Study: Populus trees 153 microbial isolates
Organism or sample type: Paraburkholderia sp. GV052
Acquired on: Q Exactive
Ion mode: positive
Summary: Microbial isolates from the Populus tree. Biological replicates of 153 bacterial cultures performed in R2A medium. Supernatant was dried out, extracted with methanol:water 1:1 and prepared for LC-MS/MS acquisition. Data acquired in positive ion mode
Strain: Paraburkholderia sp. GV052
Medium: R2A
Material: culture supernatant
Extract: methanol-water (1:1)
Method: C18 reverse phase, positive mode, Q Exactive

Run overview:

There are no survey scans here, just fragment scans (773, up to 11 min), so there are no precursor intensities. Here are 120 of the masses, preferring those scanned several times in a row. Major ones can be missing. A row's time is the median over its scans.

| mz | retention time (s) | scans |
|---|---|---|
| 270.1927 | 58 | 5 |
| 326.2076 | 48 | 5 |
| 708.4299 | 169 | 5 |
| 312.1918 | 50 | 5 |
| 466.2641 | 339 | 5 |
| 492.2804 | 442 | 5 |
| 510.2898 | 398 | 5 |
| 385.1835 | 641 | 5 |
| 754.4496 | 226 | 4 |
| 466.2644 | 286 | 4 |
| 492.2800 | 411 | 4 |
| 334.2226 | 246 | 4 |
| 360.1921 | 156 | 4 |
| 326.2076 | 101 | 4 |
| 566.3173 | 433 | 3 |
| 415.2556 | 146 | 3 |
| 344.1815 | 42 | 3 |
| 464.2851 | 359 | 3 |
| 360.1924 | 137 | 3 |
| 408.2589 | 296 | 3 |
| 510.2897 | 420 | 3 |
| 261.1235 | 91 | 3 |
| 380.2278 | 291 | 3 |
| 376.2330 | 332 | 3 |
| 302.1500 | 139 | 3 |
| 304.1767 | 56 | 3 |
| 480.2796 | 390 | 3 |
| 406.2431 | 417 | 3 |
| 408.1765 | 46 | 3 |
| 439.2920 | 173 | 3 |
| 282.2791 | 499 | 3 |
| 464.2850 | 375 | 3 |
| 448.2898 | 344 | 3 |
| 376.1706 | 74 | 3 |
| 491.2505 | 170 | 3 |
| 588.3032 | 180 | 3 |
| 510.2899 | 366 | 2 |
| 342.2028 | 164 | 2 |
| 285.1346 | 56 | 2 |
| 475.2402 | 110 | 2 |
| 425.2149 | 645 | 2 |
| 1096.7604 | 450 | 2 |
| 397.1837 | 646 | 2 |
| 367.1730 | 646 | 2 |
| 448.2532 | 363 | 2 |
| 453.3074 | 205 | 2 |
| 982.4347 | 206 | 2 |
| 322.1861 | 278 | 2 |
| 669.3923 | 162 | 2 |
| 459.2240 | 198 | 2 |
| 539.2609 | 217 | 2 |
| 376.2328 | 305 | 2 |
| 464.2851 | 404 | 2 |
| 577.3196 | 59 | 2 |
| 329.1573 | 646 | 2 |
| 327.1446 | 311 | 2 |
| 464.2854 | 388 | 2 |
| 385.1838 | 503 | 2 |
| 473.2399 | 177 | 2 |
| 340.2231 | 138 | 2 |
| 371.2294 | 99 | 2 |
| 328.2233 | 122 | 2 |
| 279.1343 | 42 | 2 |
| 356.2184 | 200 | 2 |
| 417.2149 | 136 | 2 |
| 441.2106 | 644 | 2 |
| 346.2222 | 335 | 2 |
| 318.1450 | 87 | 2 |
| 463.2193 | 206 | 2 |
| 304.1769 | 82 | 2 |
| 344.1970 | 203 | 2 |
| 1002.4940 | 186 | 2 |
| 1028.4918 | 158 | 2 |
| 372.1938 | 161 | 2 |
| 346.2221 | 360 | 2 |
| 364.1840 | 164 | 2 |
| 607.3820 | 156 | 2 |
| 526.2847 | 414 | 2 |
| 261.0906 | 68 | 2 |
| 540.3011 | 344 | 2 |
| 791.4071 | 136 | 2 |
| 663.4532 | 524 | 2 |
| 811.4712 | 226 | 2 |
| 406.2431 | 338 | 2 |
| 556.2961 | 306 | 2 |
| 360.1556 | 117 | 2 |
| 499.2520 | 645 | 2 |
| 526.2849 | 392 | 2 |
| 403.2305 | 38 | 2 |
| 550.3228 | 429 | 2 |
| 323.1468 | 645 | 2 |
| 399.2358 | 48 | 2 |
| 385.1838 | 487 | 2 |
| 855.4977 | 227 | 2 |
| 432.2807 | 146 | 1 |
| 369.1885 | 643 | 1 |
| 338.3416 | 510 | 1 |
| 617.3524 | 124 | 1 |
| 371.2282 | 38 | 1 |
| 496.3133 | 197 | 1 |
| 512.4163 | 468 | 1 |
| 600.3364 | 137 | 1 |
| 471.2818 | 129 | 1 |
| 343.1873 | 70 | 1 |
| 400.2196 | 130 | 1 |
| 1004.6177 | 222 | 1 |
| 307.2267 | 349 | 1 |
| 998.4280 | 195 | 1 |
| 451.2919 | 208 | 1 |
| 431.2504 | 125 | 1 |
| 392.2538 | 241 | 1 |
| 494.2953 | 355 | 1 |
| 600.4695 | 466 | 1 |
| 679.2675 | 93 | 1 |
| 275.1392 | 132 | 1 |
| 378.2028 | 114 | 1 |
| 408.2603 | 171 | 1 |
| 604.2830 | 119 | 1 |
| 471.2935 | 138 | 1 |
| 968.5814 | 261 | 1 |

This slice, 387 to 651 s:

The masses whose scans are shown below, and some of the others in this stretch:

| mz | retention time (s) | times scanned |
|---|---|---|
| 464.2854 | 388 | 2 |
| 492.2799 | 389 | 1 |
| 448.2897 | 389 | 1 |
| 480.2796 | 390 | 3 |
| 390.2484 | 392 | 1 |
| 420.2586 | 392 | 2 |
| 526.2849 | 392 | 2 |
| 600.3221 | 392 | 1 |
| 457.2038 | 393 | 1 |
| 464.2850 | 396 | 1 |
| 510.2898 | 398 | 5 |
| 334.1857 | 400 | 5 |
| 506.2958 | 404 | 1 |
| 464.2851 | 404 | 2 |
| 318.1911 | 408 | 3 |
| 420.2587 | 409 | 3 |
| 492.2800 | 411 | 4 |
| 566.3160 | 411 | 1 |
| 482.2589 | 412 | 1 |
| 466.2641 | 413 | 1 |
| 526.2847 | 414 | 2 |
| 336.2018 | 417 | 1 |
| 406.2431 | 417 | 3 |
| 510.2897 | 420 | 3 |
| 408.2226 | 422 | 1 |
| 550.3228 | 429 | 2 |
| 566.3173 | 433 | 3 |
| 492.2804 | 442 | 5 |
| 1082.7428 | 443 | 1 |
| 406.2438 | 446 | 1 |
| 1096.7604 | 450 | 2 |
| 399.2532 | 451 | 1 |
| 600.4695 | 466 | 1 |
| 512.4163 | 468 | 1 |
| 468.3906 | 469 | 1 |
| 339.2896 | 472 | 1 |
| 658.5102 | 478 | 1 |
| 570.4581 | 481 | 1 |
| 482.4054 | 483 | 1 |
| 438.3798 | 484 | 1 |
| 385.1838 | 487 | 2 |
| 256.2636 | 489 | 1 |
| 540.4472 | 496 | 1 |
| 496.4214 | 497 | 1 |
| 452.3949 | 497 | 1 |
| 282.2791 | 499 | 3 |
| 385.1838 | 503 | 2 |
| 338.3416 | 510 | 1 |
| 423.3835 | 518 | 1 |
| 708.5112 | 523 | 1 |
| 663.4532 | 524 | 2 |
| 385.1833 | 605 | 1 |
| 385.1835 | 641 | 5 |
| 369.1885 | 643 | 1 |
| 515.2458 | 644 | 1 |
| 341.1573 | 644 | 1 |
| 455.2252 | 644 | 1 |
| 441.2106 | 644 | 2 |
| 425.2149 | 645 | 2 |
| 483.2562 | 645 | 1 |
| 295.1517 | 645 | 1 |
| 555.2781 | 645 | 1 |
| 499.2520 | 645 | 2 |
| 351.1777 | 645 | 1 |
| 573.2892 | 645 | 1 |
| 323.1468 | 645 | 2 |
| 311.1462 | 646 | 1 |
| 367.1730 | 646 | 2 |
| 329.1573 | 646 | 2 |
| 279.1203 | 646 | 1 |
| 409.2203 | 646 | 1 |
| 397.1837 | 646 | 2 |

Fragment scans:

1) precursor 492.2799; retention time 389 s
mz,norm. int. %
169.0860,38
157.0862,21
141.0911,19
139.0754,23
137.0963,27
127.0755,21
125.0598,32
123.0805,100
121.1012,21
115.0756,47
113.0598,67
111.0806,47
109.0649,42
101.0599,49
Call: Ion C23H42NO10+, likely [M+NH4]+ of C23H38O10; structure open. Confidence 0.85.
Peaks: 101.0599 C5H9O2+ | 109.0649 C7H9O+ | 111.0806 C7H11O+ | 113.0598 C6H9O2+ | 115.0756 C6H11O2+ | 121.1012 C9H13+ | 123.0805 C8H11O+ | 125.0598 C7H9O2+ | 127.0755 C7H11O2+ | 137.0963 C9H13O+ | 139.0754 C8H11O2+ | 141.0911 C8H13O2+ | 157.0862 C8H13O3+ | 169.0860 C9H13O3+

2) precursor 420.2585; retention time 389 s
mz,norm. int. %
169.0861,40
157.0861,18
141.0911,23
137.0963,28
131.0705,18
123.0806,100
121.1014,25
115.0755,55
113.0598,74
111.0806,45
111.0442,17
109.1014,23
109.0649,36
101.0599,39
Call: Ion C20H38NO8+, likely [M+NH4]+ of C20H34O8; structure open. Confidence 0.89.
Peaks: 101.0599 C5H9O2+ | 109.0649 C7H9O+ | 109.1014 C8H13+ | 111.0442 C6H7O2+ | 111.0806 C7H11O+ | 113.0598 C6H9O2+ | 115.0755 C6H11O2+ | 121.1014 C9H13+ | 123.0806 C8H11O+ | 131.0705 C6H11O3+ | 137.0963 C9H13O+ | 141.0911 C8H13O2+ | 157.0861 C8H13O3+ | 169.0861 C9H13O3+

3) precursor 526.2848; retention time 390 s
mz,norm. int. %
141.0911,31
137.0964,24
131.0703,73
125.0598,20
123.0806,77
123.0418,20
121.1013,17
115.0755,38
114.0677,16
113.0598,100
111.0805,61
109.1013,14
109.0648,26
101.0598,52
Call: By mass alone: 141.0911 C8H13O2+, 137.0964 C9H13O+, 131.0703 C6H11O3+, 125.0598 C7H9O2+, 123.0806 C8H11O+, 121.1013 C9H13+, 115.0755 C6H11O2+, 113.0598 C6H9O2+, 111.0805 C7H11O+, 109.1013 C8H13+, 109.0648 C7H9O+, 101.0598 C5H9O2+.

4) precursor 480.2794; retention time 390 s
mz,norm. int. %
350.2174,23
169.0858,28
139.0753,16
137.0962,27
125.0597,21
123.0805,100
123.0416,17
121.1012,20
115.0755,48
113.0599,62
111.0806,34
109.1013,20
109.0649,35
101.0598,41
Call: By mass alone: 137.0962 C9H13O+, 125.0597 C7H9O2+, 123.0805 C8H11O+, 121.1012 C9H13+, 115.0755 C6H11O2+, 113.0599 C6H9O2+, 111.0806 C7H11O+, 109.1013 C8H13+, 109.0649 C7H9O+, 101.0598 C5H9O2+. Formula candidates: C22H42NO10+, score 0.37.

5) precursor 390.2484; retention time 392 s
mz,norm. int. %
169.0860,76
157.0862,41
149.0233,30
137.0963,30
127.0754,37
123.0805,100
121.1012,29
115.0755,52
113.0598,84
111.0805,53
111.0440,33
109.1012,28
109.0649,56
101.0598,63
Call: Ion C19H36NO7+, likely [M+NH4]+ of C19H32O7; structure open. Confidence 0.80.
Peaks: 101.0598 C5H9O2+ | 109.0649 C7H9O+ | 109.1012 C8H13+ | 111.0440 C6H7O2+ | 111.0805 C7H11O+ | 113.0598 C6H9O2+ | 115.0755 C6H11O2+ | 121.1012 C9H13+ | 123.0805 C8H11O+ | 127.0754 C7H11O2+ | 137.0963 C9H13O+ | 149.0233 C8H5O3+ | 157.0862 C8H13O3+ | 169.0860 C9H13O3+

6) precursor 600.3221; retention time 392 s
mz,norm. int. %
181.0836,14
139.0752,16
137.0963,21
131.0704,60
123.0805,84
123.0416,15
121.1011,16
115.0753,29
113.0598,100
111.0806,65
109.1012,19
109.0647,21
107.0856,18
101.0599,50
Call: By mass alone: 137.0963 C9H13O+, 131.0704 C6H11O3+, 123.0805 C8H11O+, 121.1011 C9H13+, 115.0753 C6H11O2+, 113.0598 C6H9O2+, 111.0806 C7H11O+, 109.1012 C8H13+, 109.0647 C7H9O+, 107.0856 C8H11+, 101.0599 C5H9O2+.

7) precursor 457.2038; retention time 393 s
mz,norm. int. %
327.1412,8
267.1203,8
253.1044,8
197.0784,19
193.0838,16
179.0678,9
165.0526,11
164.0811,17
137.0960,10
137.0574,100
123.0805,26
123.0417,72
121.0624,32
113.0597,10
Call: Ion C20H34NaO10+, likely [M+Na]+ of C20H34O10; structure open. Confidence 0.82.
Peaks: 113.0597 C6H9O2+ | 121.0624 C6H10NaO+ | 123.0417 C5H8NaO2+ | 123.0805 C8H11O+ | 137.0574 C6H10NaO2+ | 137.0960 C9H13O+ | 165.0526 C7H10NaO3+ | 179.0678 C8H12NaO3+ | 193.0838 C9H14NaO3+ | 197.0784 C8H14NaO4+ | 253.1044 C11H18NaO5+ | 267.1203 C12H20NaO5+ (C8H14O5 lost) | 327.1412 C14H24NaO7+ (C6H10O3 lost)

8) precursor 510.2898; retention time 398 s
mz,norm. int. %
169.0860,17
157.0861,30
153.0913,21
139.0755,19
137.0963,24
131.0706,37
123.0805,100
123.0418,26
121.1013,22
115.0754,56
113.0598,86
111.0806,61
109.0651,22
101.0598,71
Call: By mass alone: 157.0861 C8H13O3+, 137.0963 C9H13O+, 131.0706 C6H11O3+, 123.0805 C8H11O+, 121.1013 C9H13+, 115.0754 C6H11O2+, 113.0598 C6H9O2+, 111.0806 C7H11O+, 109.0651 C7H9O+, 101.0598 C5H9O2+. Formula candidates: C27H44NO6S+, score 0.26; C23H44NO11+, score 0.25.

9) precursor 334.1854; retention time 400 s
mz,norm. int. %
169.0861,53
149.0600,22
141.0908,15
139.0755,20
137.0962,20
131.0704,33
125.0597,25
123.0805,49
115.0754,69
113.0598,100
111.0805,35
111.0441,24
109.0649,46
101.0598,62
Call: Ion C15H28NO7+, likely [M+NH4]+ of C15H24O7; structure open. Confidence 0.88.
Peaks: 101.0598 C5H9O2+ | 109.0649 C7H9O+ | 111.0441 C6H7O2+ | 111.0805 C7H11O+ | 113.0598 C6H9O2+ | 115.0754 C6H11O2+ | 123.0805 C8H11O+ | 125.0597 C7H9O2+ | 131.0704 C6H11O3+ | 137.0962 C9H13O+ (C6H15NO6 lost) | 139.0755 C8H11O2+ (C7H17NO5 lost) | 141.0908 C8H13O2+ (C7H15NO5 lost) | 149.0600 C9H9O2+ | 169.0861 C9H13O3+ (C6H15NO4 lost)

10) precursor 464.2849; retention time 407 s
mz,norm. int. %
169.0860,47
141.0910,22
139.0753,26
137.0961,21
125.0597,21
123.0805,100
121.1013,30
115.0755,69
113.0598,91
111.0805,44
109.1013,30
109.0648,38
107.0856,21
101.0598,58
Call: Ion C22H42NO9+, likely [M+NH4]+ of C22H38O9; structure open. Confidence 0.90.
Peaks: 101.0598 C5H9O2+ | 107.0856 C8H11+ | 109.0648 C7H9O+ | 109.1013 C8H13+ | 111.0805 C7H11O+ | 113.0598 C6H9O2+ | 115.0755 C6H11O2+ | 121.1013 C9H13+ | 123.0805 C8H11O+ | 125.0597 C7H9O2+ | 137.0961 C9H13O+ | 139.0753 C8H11O2+ | 141.0910 C8H13O2+ | 169.0860 C9H13O3+

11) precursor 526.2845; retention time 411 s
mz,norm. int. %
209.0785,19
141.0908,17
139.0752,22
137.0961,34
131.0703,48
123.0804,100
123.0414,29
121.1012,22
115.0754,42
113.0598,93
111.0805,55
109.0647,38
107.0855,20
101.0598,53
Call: By mass alone: 141.0908 C8H13O2+, 137.0961 C9H13O+, 131.0703 C6H11O3+, 123.0804 C8H11O+, 121.1012 C9H13+, 115.0754 C6H11O2+, 113.0598 C6H9O2+, 111.0805 C7H11O+, 109.0647 C7H9O+, 107.0855 C8H11+, 101.0598 C5H9O2+.

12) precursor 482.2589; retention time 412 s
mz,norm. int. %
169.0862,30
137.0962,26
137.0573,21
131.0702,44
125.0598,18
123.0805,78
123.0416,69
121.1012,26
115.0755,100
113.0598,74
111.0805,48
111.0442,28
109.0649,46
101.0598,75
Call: By mass alone: 137.0962 C9H13O+, 131.0702 C6H11O3+, 125.0598 C7H9O2+, 123.0805 C8H11O+, 121.1012 C9H13+, 115.0755 C6H11O2+, 113.0598 C6H9O2+, 111.0805 C7H11O+, 111.0442 C6H7O2+, 109.0649 C7H9O+, 101.0598 C5H9O2+.

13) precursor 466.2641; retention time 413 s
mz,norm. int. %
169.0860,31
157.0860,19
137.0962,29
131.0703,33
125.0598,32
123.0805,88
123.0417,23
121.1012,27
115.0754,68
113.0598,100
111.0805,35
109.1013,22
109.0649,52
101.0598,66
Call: Ion C21H40NO10+, likely [M+NH4]+ of C21H36O10; structure open. Confidence 0.89.
Peaks: 101.0598 C5H9O2+ | 109.0649 C7H9O+ | 109.1013 C8H13+ | 111.0805 C7H11O+ | 113.0598 C6H9O2+ | 115.0754 C6H11O2+ | 121.1012 C9H13+ | 123.0805 C8H11O+ | 125.0598 C7H9O2+ | 131.0703 C6H11O3+ | 137.0962 C9H13O+ | 157.0860 C8H13O3+ | 169.0860 C9H13O3+

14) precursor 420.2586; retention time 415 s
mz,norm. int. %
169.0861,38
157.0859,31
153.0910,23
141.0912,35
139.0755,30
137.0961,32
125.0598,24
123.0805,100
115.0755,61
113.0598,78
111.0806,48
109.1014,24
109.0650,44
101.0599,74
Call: Ion C20H38NO8+, likely [M+NH4]+ of C20H34O8; structure open. Confidence 0.88.
Peaks: 101.0599 C5H9O2+ | 109.0650 C7H9O+ | 109.1014 C8H13+ | 111.0806 C7H11O+ | 113.0598 C6H9O2+ | 115.0755 C6H11O2+ | 123.0805 C8H11O+ | 125.0598 C7H9O2+ | 137.0961 C9H13O+ | 139.0755 C8H11O2+ | 141.0912 C8H13O2+ | 153.0910 C9H13O2+ | 157.0859 C8H13O3+ | 169.0861 C9H13O3+

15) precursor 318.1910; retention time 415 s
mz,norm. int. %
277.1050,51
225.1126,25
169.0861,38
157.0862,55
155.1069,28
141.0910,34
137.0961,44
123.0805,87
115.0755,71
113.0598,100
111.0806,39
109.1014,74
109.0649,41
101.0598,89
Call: Ion C15H28NO6+, likely [M+NH4]+ of C15H24O6; structure open. Confidence 0.88.
Peaks: 101.0598 C5H9O2+ | 109.0649 C7H9O+ | 109.1014 C8H13+ | 111.0806 C7H11O+ | 113.0598 C6H9O2+ | 115.0755 C6H11O2+ | 123.0805 C8H11O+ (C7H17NO5 lost) | 137.0961 C9H13O+ (C6H15NO5 lost) | 141.0910 C8H13O2+ (C7H15NO4 lost) | 155.1069 C9H15O2+ (C6H13NO4 lost) | 157.0862 C8H13O3+ (C7H15NO3 lost) | 169.0861 C9H13O3+ (C6H15NO3 lost) | 225.1126 C12H17O4+

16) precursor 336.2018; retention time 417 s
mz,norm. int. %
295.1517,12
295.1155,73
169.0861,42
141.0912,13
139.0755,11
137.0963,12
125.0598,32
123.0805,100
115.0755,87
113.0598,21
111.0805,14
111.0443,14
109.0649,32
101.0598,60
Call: Best ion formula, uncertain: C15H30NO7+. Confidence 0.82.
Peaks: 101.0598 C5H9O2+ | 109.0649 C7H9O+ | 111.0443 C6H7O2+ | 111.0805 C7H11O+ | 113.0598 C6H9O2+ | 115.0755 C6H11O2+ | 123.0805 C8H11O+ | 125.0598 C7H9O2+ | 137.0963 C9H13O+ | 139.0755 C8H11O2+ | 141.0912 C8H13O2+ (C7H17NO5 lost) | 169.0861 C9H13O3+

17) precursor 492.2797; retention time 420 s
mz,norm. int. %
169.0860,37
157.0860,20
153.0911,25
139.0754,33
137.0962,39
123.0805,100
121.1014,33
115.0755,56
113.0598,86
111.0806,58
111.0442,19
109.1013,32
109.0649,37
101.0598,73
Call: Ion C23H42NO10+, likely [M+NH4]+ of C23H38O10; structure open. Confidence 0.85.
Peaks: 101.0598 C5H9O2+ | 109.0649 C7H9O+ | 109.1013 C8H13+ | 111.0442 C6H7O2+ | 111.0806 C7H11O+ | 113.0598 C6H9O2+ | 115.0755 C6H11O2+ | 121.1014 C9H13+ | 123.0805 C8H11O+ | 137.0962 C9H13O+ | 139.0754 C8H11O2+ | 153.0911 C9H13O2+ | 157.0860 C8H13O3+ | 169.0860 C9H13O3+

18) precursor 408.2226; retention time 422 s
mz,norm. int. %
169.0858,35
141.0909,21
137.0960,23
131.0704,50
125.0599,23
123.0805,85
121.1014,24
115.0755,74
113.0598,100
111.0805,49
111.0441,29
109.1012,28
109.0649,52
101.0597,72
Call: Ion C18H34NO9+, likely [M+NH4]+ of C18H30O9; structure open. Confidence 0.76.
Peaks: 101.0597 C5H9O2+ | 109.0649 C7H9O+ | 109.1012 C8H13+ | 111.0441 C6H7O2+ | 111.0805 C7H11O+ | 113.0598 C6H9O2+ | 115.0755 C6H11O2+ | 121.1014 C9H13+ | 123.0805 C8H11O+ | 125.0599 C7H9O2+ | 131.0704 C6H11O3+ | 137.0960 C9H13O+ | 141.0909 C8H13O2+ | 169.0858 C9H13O3+

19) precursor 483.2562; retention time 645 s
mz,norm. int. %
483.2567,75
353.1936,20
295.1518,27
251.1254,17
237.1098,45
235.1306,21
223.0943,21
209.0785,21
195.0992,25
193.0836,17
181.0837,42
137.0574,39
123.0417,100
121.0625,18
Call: Formula candidates: C23H40NaO9+, score 0.25.

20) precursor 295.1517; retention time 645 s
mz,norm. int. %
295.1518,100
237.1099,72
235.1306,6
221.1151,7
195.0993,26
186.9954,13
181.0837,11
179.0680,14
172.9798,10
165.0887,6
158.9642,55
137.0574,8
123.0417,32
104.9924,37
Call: Best ion formula, uncertain: C14H24NaO5+. Confidence 0.56.
Peaks: 123.0417 C5H8NaO2+ (C9H16O3 lost) | 137.0574 C6H10NaO2+ (C8H14O3 lost) | 165.0887 C8H14NaO2+ (C6H10O3 lost) | 179.0680 C8H12NaO3+ (C6H12O2 lost) | 181.0837 C8H14NaO3+ (C6H10O2 lost) | 195.0993 C9H16NaO3+ (C5H8O2 lost) | 221.1151 C11H18NaO3+ (C3H6O2 lost) | 235.1306 C12H20NaO3+ (C2H4O2 lost) | 237.1099 C11H18NaO4+ (C3H6O lost) | 295.1518 C14H24NaO5+ (precursor)

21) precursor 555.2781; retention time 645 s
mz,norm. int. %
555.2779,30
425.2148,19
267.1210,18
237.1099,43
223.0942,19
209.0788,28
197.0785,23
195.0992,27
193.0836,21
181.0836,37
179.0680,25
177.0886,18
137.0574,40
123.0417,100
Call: Ion C26H44NaO11+, likely [M+Na]+ of C26H44O11; structure open. A better scan would help confirm this. Confidence 0.78.
Peaks: 123.0417 C5H8NaO2+ | 137.0574 C6H10NaO2+ | 177.0886 C9H14NaO2+ | 179.0680 C8H12NaO3+ | 181.0836 C8H14NaO3+ | 193.0836 C9H14NaO3+ | 195.0992 C9H16NaO3+ | 197.0785 C8H14NaO4+ | 209.0788 C9H14NaO4+ | 223.0942 C10H16NaO4+ | 237.1099 C11H18NaO4+ | 267.1210 C12H20NaO5+ | 425.2148 C20H34NaO8+ (C6H10O3 lost) | 555.2779 C26H44NaO11+ (precursor)

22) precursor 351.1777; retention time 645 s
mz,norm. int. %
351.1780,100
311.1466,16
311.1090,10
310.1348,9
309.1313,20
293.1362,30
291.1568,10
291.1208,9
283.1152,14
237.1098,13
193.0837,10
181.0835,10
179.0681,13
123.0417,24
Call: Ion C17H28NaO6+, likely [M+Na]+ of C17H28O6; structure open. Confidence 0.89.
Peaks: 123.0417 C5H8NaO2+ | 179.0681 C8H12NaO3+ (C9H16O3 lost) | 181.0835 C8H14NaO3+ (C9H14O3 lost) | 193.0837 C9H14NaO3+ (C8H14O3 lost) | 237.1098 C11H18NaO4+ (C6H10O2 lost) | 283.1152 C12H20NaO6+ (C5H8 lost) | 291.1208 C14H20NaO5+ (C3H8O lost) | 291.1568 C15H24NaO4+ (C2H4O2 lost) | 293.1362 C14H22NaO5+ (C3H6O lost) | 309.1313 C14H22NaO6+ (C3H6 lost) | 311.1466 C14H24NaO6+ (C3H4 lost) | 351.1780 C17H28NaO6+ (precursor)

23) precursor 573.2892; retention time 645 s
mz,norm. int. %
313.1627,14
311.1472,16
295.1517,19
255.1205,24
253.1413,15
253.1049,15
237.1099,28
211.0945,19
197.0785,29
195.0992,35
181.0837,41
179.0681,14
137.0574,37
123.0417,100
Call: Best ion formula, uncertain: C26H46NaO12+. Another ion of the same compound would help confirm this. Confidence 0.66.
Peaks: 123.0417 C5H8NaO2+ | 137.0574 C6H10NaO2+ | 179.0681 C8H12NaO3+ | 181.0837 C8H14NaO3+ | 195.0992 C9H16NaO3+ | 197.0785 C8H14NaO4+ | 211.0945 C9H16NaO4+ | 237.1099 C11H18NaO4+ | 253.1049 C11H18NaO5+ | 253.1413 C12H22NaO4+ | 255.1205 C11H20NaO5+ | 295.1517 C14H24NaO5+ | 311.1472 C14H24NaO6+ | 313.1627 C14H26NaO6+

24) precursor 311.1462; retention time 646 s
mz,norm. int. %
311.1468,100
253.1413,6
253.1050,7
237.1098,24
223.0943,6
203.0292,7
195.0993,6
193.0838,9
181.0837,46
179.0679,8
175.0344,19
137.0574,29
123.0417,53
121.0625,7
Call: Ion C14H24NaO6+, likely [M+Na]+ of C14H24O6; structure open. Confidence 0.84.
Peaks: 121.0625 C6H10NaO+ (C8H14O5 lost) | 123.0417 C5H8NaO2+ (C9H16O4 lost) | 137.0574 C6H10NaO2+ (C8H14O4 lost) | 179.0679 C8H12NaO3+ (C6H12O3 lost) | 181.0837 C8H14NaO3+ (C6H10O3 lost) | 193.0838 C9H14NaO3+ (C5H10O3 lost) | 195.0993 C9H16NaO3+ (C5H8O3 lost) | 223.0943 C10H16NaO4+ (C4H8O2 lost) | 237.1098 C11H18NaO4+ (C3H6O2 lost) | 253.1050 C11H18NaO5+ (C3H6O lost) | 253.1413 C12H22NaO4+ (C2H2O2 lost) | 311.1468 C14H24NaO6+ (precursor)

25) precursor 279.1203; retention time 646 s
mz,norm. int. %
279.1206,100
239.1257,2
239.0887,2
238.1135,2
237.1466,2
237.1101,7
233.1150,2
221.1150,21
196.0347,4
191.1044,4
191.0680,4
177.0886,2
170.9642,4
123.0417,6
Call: Neutral losses: C2H2O to 237.1101.

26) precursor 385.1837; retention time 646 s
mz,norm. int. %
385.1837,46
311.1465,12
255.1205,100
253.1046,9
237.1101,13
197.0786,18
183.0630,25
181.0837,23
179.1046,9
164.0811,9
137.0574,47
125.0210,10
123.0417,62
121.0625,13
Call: Best ion formula, uncertain: C17H30NaO8+. Confidence 0.60.
Peaks: 121.0625 C6H10NaO+ | 123.0417 C5H8NaO2+ | 125.0210 C4H6NaO3+ | 137.0574 C6H10NaO2+ | 179.1046 C9H16NaO2+ | 181.0837 C8H14NaO3+ | 183.0630 C7H12NaO4+ | 197.0786 C8H14NaO4+ (C9H16O4 lost) | 237.1101 C11H18NaO4+ (C6H12O4 lost) | 253.1046 C11H18NaO5+ (C6H12O3 lost) | 255.1205 C11H20NaO5+ (C6H10O3 lost) | 311.1465 C14H24NaO6+ (C3H6O2 lost) | 385.1837 C17H30NaO8+ (precursor)

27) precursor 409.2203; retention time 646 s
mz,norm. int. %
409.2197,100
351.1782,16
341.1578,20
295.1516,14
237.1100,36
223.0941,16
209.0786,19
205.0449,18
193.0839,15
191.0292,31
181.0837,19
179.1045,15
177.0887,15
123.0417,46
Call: Ion C20H34NaO7+, likely [M+Na]+ of C20H34O7; structure open. A better scan would help confirm this. Confidence 0.82.
Peaks: 123.0417 C5H8NaO2+ | 177.0887 C9H14NaO2+ | 179.1045 C9H16NaO2+ | 181.0837 C8H14NaO3+ | 193.0839 C9H14NaO3+ | 209.0786 C9H14NaO4+ | 223.0941 C10H16NaO4+ (C10H18O3 lost) | 237.1100 C11H18NaO4+ (C9H16O3 lost) | 295.1516 C14H24NaO5+ (C6H10O2 lost) | 341.1578 C15H26NaO7+ (C5H8 lost) | 351.1782 C17H28NaO6+ (C3H6O lost) | 409.2197 C20H34NaO7+ (precursor)

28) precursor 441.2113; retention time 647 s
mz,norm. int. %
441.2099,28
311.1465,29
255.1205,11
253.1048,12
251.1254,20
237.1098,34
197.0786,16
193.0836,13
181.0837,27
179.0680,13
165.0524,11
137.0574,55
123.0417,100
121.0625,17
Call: Ion C20H34NaO9+, likely [M+Na]+ of C20H34O9; structure open. Confidence 0.86.
Peaks: 121.0625 C6H10NaO+ | 123.0417 C5H8NaO2+ | 137.0574 C6H10NaO2+ | 165.0524 C7H10NaO3+ | 179.0680 C8H12NaO3+ | 181.0837 C8H14NaO3+ | 193.0836 C9H14NaO3+ | 197.0786 C8H14NaO4+ | 237.1098 C11H18NaO4+ | 251.1254 C12H20NaO4+ (C8H14O5 lost) | 253.1048 C11H18NaO5+ (C9H16O4 lost) | 255.1205 C11H20NaO5+ (C9H14O4 lost) | 311.1465 C14H24NaO6+ (C6H10O3 lost) | 441.2099 C20H34NaO9+ (precursor)

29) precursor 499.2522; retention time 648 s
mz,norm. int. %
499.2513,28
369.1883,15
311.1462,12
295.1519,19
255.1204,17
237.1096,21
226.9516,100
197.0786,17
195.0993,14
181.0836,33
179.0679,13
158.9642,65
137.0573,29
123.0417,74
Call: Best ion formula, uncertain: C23H40NaO10+. Confidence 0.75.
Peaks: 123.0417 C5H8NaO2+ | 137.0573 C6H10NaO2+ | 179.0679 C8H12NaO3+ | 181.0836 C8H14NaO3+ | 195.0993 C9H16NaO3+ | 197.0786 C8H14NaO4+ | 237.1096 C11H18NaO4+ | 255.1204 C11H20NaO5+ | 295.1519 C14H24NaO5+ | 311.1462 C14H24NaO6+ (C9H16O4 lost) | 369.1883 C17H30NaO7+ (C6H10O3 lost) | 499.2513 C23H40NaO10+ (precursor)

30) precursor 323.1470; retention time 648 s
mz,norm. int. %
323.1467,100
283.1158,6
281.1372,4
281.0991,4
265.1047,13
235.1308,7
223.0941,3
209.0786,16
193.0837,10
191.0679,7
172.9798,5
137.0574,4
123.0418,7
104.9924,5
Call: Ion C15H24NaO6+, likely [M+Na]+ of C15H24O6; structure open. Confidence 0.85.
Peaks: 123.0418 C5H8NaO2+ | 137.0574 C6H10NaO2+ (C9H14O4 lost) | 191.0679 C9H12NaO3+ (C6H12O3 lost) | 193.0837 C9H14NaO3+ (C6H10O3 lost) | 209.0786 C9H14NaO4+ (C6H10O2 lost) | 223.0941 C10H16NaO4+ (C5H8O2 lost) | 235.1308 C12H20NaO3+ (C3H4O3 lost) | 265.1047 C12H18NaO5+ (C3H6O lost) | 281.0991 C12H18NaO6+ (C3H6 lost) | 281.1372 C13H22NaO5+ (C2H2O lost) | 283.1158 C12H20NaO6+ (C3H4 lost) | 323.1467 C15H24NaO6+ (precursor)

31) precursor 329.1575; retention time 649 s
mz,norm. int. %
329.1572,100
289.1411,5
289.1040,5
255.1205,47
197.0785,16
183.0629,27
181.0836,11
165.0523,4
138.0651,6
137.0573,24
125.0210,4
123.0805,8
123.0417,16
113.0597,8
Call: Ion C14H26NaO7+, likely [M+Na]+ of C14H26O7; structure open. Confidence 0.79.
Peaks: 113.0597 C6H9O2+ | 123.0417 C5H8NaO2+ | 123.0805 C8H11O+ | 125.0210 C4H6NaO3+ | 137.0573 C6H10NaO2+ (C8H16O5 lost) | 165.0523 C7H10NaO3+ (C7H16O4 lost) | 181.0836 C8H14NaO3+ (C6H12O4 lost) | 183.0629 C7H12NaO4+ (C7H14O3 lost) | 197.0785 C8H14NaO4+ (C6H12O3 lost) | 255.1205 C11H20NaO5+ (C3H6O2 lost) | 329.1572 C14H26NaO7+ (precursor)

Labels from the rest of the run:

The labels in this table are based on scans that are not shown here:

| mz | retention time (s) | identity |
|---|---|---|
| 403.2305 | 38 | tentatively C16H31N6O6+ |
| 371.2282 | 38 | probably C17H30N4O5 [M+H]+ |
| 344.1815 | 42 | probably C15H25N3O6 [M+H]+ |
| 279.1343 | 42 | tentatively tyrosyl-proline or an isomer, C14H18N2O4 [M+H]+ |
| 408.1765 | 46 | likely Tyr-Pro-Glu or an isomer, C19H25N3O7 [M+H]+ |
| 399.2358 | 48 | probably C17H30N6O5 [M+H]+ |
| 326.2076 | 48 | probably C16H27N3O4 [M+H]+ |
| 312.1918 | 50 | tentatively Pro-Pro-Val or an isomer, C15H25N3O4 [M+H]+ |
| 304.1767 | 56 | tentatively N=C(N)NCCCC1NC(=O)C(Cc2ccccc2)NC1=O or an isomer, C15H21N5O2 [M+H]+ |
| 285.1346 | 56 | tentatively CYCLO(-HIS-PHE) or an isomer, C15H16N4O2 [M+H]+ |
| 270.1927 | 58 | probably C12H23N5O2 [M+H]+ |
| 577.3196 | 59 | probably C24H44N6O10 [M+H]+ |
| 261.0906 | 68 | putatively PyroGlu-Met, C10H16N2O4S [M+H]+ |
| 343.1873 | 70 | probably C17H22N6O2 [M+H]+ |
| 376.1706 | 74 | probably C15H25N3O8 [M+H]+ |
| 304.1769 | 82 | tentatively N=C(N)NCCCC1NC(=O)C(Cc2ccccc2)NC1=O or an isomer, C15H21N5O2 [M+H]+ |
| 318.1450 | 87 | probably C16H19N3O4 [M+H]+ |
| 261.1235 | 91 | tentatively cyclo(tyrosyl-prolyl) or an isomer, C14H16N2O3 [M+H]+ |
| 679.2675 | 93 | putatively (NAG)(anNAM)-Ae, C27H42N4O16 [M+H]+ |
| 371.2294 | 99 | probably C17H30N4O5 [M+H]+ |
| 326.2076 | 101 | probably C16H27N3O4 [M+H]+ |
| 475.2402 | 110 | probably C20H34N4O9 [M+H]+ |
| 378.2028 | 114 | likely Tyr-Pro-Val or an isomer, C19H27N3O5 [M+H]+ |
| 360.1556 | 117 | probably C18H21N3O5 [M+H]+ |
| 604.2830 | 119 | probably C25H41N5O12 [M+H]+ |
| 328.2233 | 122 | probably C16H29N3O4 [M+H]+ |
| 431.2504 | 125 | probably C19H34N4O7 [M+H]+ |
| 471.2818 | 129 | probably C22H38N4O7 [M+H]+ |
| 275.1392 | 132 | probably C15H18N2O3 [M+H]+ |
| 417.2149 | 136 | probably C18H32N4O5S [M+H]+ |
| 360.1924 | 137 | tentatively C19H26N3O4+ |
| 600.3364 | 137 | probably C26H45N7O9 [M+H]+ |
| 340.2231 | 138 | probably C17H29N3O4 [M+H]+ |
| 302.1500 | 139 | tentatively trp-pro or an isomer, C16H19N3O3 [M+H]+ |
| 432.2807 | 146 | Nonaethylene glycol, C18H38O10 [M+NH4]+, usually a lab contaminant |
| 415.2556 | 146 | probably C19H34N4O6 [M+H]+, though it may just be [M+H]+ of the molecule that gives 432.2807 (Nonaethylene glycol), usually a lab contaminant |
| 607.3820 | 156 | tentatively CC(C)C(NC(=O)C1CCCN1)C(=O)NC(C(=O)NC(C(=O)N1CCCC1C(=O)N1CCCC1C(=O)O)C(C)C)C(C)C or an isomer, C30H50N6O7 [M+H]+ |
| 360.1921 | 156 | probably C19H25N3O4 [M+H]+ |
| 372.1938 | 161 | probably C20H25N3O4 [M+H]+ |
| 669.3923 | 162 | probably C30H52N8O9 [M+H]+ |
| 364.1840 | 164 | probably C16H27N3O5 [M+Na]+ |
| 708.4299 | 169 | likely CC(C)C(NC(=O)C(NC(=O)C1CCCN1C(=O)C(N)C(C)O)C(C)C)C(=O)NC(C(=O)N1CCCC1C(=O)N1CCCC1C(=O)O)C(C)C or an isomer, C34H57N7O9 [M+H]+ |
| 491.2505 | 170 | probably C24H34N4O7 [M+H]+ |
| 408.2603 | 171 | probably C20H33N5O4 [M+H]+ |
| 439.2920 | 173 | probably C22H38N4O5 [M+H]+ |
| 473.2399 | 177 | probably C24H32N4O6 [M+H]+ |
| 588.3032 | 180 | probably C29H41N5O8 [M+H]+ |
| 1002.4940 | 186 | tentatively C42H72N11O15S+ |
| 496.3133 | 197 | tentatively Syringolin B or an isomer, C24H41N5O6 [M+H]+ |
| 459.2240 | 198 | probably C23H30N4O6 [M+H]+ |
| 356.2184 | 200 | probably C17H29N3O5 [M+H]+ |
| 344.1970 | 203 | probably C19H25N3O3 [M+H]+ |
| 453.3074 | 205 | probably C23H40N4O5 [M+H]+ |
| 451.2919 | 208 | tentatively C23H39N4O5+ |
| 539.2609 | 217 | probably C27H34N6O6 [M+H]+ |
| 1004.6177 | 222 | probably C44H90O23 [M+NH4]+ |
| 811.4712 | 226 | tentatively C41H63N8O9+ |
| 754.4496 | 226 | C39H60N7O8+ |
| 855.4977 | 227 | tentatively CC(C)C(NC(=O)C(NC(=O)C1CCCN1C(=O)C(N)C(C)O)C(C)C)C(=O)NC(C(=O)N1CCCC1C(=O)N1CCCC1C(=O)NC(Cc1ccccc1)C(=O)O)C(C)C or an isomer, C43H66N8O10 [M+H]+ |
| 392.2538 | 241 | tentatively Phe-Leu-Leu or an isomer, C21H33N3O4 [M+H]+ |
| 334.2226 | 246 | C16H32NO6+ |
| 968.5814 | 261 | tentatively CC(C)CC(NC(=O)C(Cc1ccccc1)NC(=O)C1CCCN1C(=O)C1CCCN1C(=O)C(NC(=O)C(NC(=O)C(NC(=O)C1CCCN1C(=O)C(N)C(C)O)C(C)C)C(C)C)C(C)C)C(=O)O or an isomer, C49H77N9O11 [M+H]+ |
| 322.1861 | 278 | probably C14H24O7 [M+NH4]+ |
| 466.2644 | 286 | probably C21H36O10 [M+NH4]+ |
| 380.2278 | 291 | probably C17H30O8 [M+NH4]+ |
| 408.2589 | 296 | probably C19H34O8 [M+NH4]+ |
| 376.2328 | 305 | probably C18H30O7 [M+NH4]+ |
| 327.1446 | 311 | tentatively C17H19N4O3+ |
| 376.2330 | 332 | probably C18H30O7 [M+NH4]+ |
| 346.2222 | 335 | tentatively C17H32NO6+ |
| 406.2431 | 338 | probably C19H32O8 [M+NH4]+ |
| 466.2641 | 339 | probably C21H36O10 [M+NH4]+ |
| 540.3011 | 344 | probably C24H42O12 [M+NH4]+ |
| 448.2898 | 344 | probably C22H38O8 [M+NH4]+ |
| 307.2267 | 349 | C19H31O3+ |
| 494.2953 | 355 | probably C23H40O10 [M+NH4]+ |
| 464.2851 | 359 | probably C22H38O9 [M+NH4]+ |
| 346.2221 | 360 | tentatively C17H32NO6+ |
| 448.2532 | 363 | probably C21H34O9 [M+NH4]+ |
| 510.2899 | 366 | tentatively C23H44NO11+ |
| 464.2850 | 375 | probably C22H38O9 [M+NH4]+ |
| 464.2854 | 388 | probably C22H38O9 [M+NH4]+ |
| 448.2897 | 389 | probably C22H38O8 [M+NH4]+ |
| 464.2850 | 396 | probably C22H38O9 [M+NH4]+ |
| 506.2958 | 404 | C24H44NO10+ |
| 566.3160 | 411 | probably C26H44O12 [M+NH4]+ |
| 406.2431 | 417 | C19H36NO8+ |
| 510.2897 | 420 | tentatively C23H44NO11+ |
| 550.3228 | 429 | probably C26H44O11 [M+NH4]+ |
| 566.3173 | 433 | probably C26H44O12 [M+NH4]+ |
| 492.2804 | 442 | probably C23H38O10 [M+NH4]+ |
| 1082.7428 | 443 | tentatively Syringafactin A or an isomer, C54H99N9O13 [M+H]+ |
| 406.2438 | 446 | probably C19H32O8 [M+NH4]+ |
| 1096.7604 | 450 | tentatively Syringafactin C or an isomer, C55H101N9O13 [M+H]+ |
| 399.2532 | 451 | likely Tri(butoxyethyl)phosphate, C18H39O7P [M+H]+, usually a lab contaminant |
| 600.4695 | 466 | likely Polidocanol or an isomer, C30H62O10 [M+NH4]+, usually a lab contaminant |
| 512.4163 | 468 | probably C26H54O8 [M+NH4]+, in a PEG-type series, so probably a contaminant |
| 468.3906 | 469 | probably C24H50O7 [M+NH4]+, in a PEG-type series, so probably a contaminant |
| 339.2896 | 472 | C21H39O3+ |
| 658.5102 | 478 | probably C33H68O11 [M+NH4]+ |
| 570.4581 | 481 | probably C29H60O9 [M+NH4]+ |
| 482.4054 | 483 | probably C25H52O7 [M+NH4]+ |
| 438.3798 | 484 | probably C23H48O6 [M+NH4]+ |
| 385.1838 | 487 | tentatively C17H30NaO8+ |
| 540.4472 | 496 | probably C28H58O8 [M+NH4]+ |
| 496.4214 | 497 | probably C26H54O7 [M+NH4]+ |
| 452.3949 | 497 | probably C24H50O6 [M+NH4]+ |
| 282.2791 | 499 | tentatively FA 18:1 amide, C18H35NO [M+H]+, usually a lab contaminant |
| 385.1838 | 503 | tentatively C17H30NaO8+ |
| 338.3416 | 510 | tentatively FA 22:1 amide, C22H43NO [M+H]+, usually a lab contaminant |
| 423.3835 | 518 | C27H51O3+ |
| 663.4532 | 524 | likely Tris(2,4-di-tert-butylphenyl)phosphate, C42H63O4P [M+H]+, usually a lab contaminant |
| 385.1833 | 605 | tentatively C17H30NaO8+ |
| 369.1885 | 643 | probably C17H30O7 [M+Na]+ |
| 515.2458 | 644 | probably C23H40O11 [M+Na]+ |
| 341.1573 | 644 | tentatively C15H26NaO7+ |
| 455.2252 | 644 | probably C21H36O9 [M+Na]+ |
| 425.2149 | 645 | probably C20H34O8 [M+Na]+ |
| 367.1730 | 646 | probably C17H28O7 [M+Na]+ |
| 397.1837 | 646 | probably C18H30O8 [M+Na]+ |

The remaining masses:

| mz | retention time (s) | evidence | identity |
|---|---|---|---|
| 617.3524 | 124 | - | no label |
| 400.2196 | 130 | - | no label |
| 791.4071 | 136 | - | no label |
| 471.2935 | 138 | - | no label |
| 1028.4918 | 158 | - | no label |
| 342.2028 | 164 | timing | probably [M+H]+ of the molecule that gives 364.1840 (C16H27N3O5) |
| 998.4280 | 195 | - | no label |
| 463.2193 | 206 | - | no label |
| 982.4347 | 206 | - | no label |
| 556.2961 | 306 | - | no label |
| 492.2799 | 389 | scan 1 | probably C23H38O10 [M+NH4]+ |
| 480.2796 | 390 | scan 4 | no label |
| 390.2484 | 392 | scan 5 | probably C19H32O7 [M+NH4]+ |
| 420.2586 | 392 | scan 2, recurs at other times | probably C20H34O8 [M+NH4]+ (perhaps background, or a peak's tail) |
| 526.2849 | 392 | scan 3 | no label |
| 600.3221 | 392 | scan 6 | no label |
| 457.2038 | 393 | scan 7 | probably C20H34O10 [M+Na]+ |
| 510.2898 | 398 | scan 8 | no label |
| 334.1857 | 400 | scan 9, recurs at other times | probably C15H24O7 [M+NH4]+ (perhaps background, or a peak's tail) |
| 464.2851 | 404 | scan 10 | probably C22H38O9 [M+NH4]+ |
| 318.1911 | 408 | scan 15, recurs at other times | probably C15H24O6 [M+NH4]+ (perhaps background, or a peak's tail) |
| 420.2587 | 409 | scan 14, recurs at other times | probably C20H34O8 [M+NH4]+ (perhaps background, or a peak's tail) |
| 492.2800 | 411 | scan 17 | probably C23H38O10 [M+NH4]+ |
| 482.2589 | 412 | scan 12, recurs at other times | no label (perhaps background, or a peak's tail) |
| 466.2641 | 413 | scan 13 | probably C21H36O10 [M+NH4]+ |
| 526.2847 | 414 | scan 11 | no label |
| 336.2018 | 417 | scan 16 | tentatively C15H30NO7+ |
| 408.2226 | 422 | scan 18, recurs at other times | probably C18H30O9 [M+NH4]+ (perhaps background, or a peak's tail) |
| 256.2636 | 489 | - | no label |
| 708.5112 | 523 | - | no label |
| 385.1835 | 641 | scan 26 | tentatively C17H30NaO8+ |
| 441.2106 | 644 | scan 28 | probably C20H34O9 [M+Na]+ |
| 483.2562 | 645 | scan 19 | no label |
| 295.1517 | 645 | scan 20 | tentatively C14H24NaO5+ |
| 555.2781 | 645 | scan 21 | probably C26H44O11 [M+Na]+ |
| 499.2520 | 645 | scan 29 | tentatively C23H40NaO10+ |
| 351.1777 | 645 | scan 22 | probably C17H28O6 [M+Na]+ |
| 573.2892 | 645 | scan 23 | tentatively C26H46NaO12+ |
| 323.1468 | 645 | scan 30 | probably C15H24O6 [M+Na]+ |
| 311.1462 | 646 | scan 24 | probably C14H24O6 [M+Na]+ |
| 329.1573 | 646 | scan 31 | probably C14H26O7 [M+Na]+ |
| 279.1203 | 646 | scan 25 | no label |
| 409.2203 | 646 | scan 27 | probably C20H34O7 [M+Na]+ |

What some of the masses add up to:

- At 164 s, 2 masses probably come from one molecule, C16H27N3O5: 364.1840 [M+Na]+ and 342.2028 [M+H]+.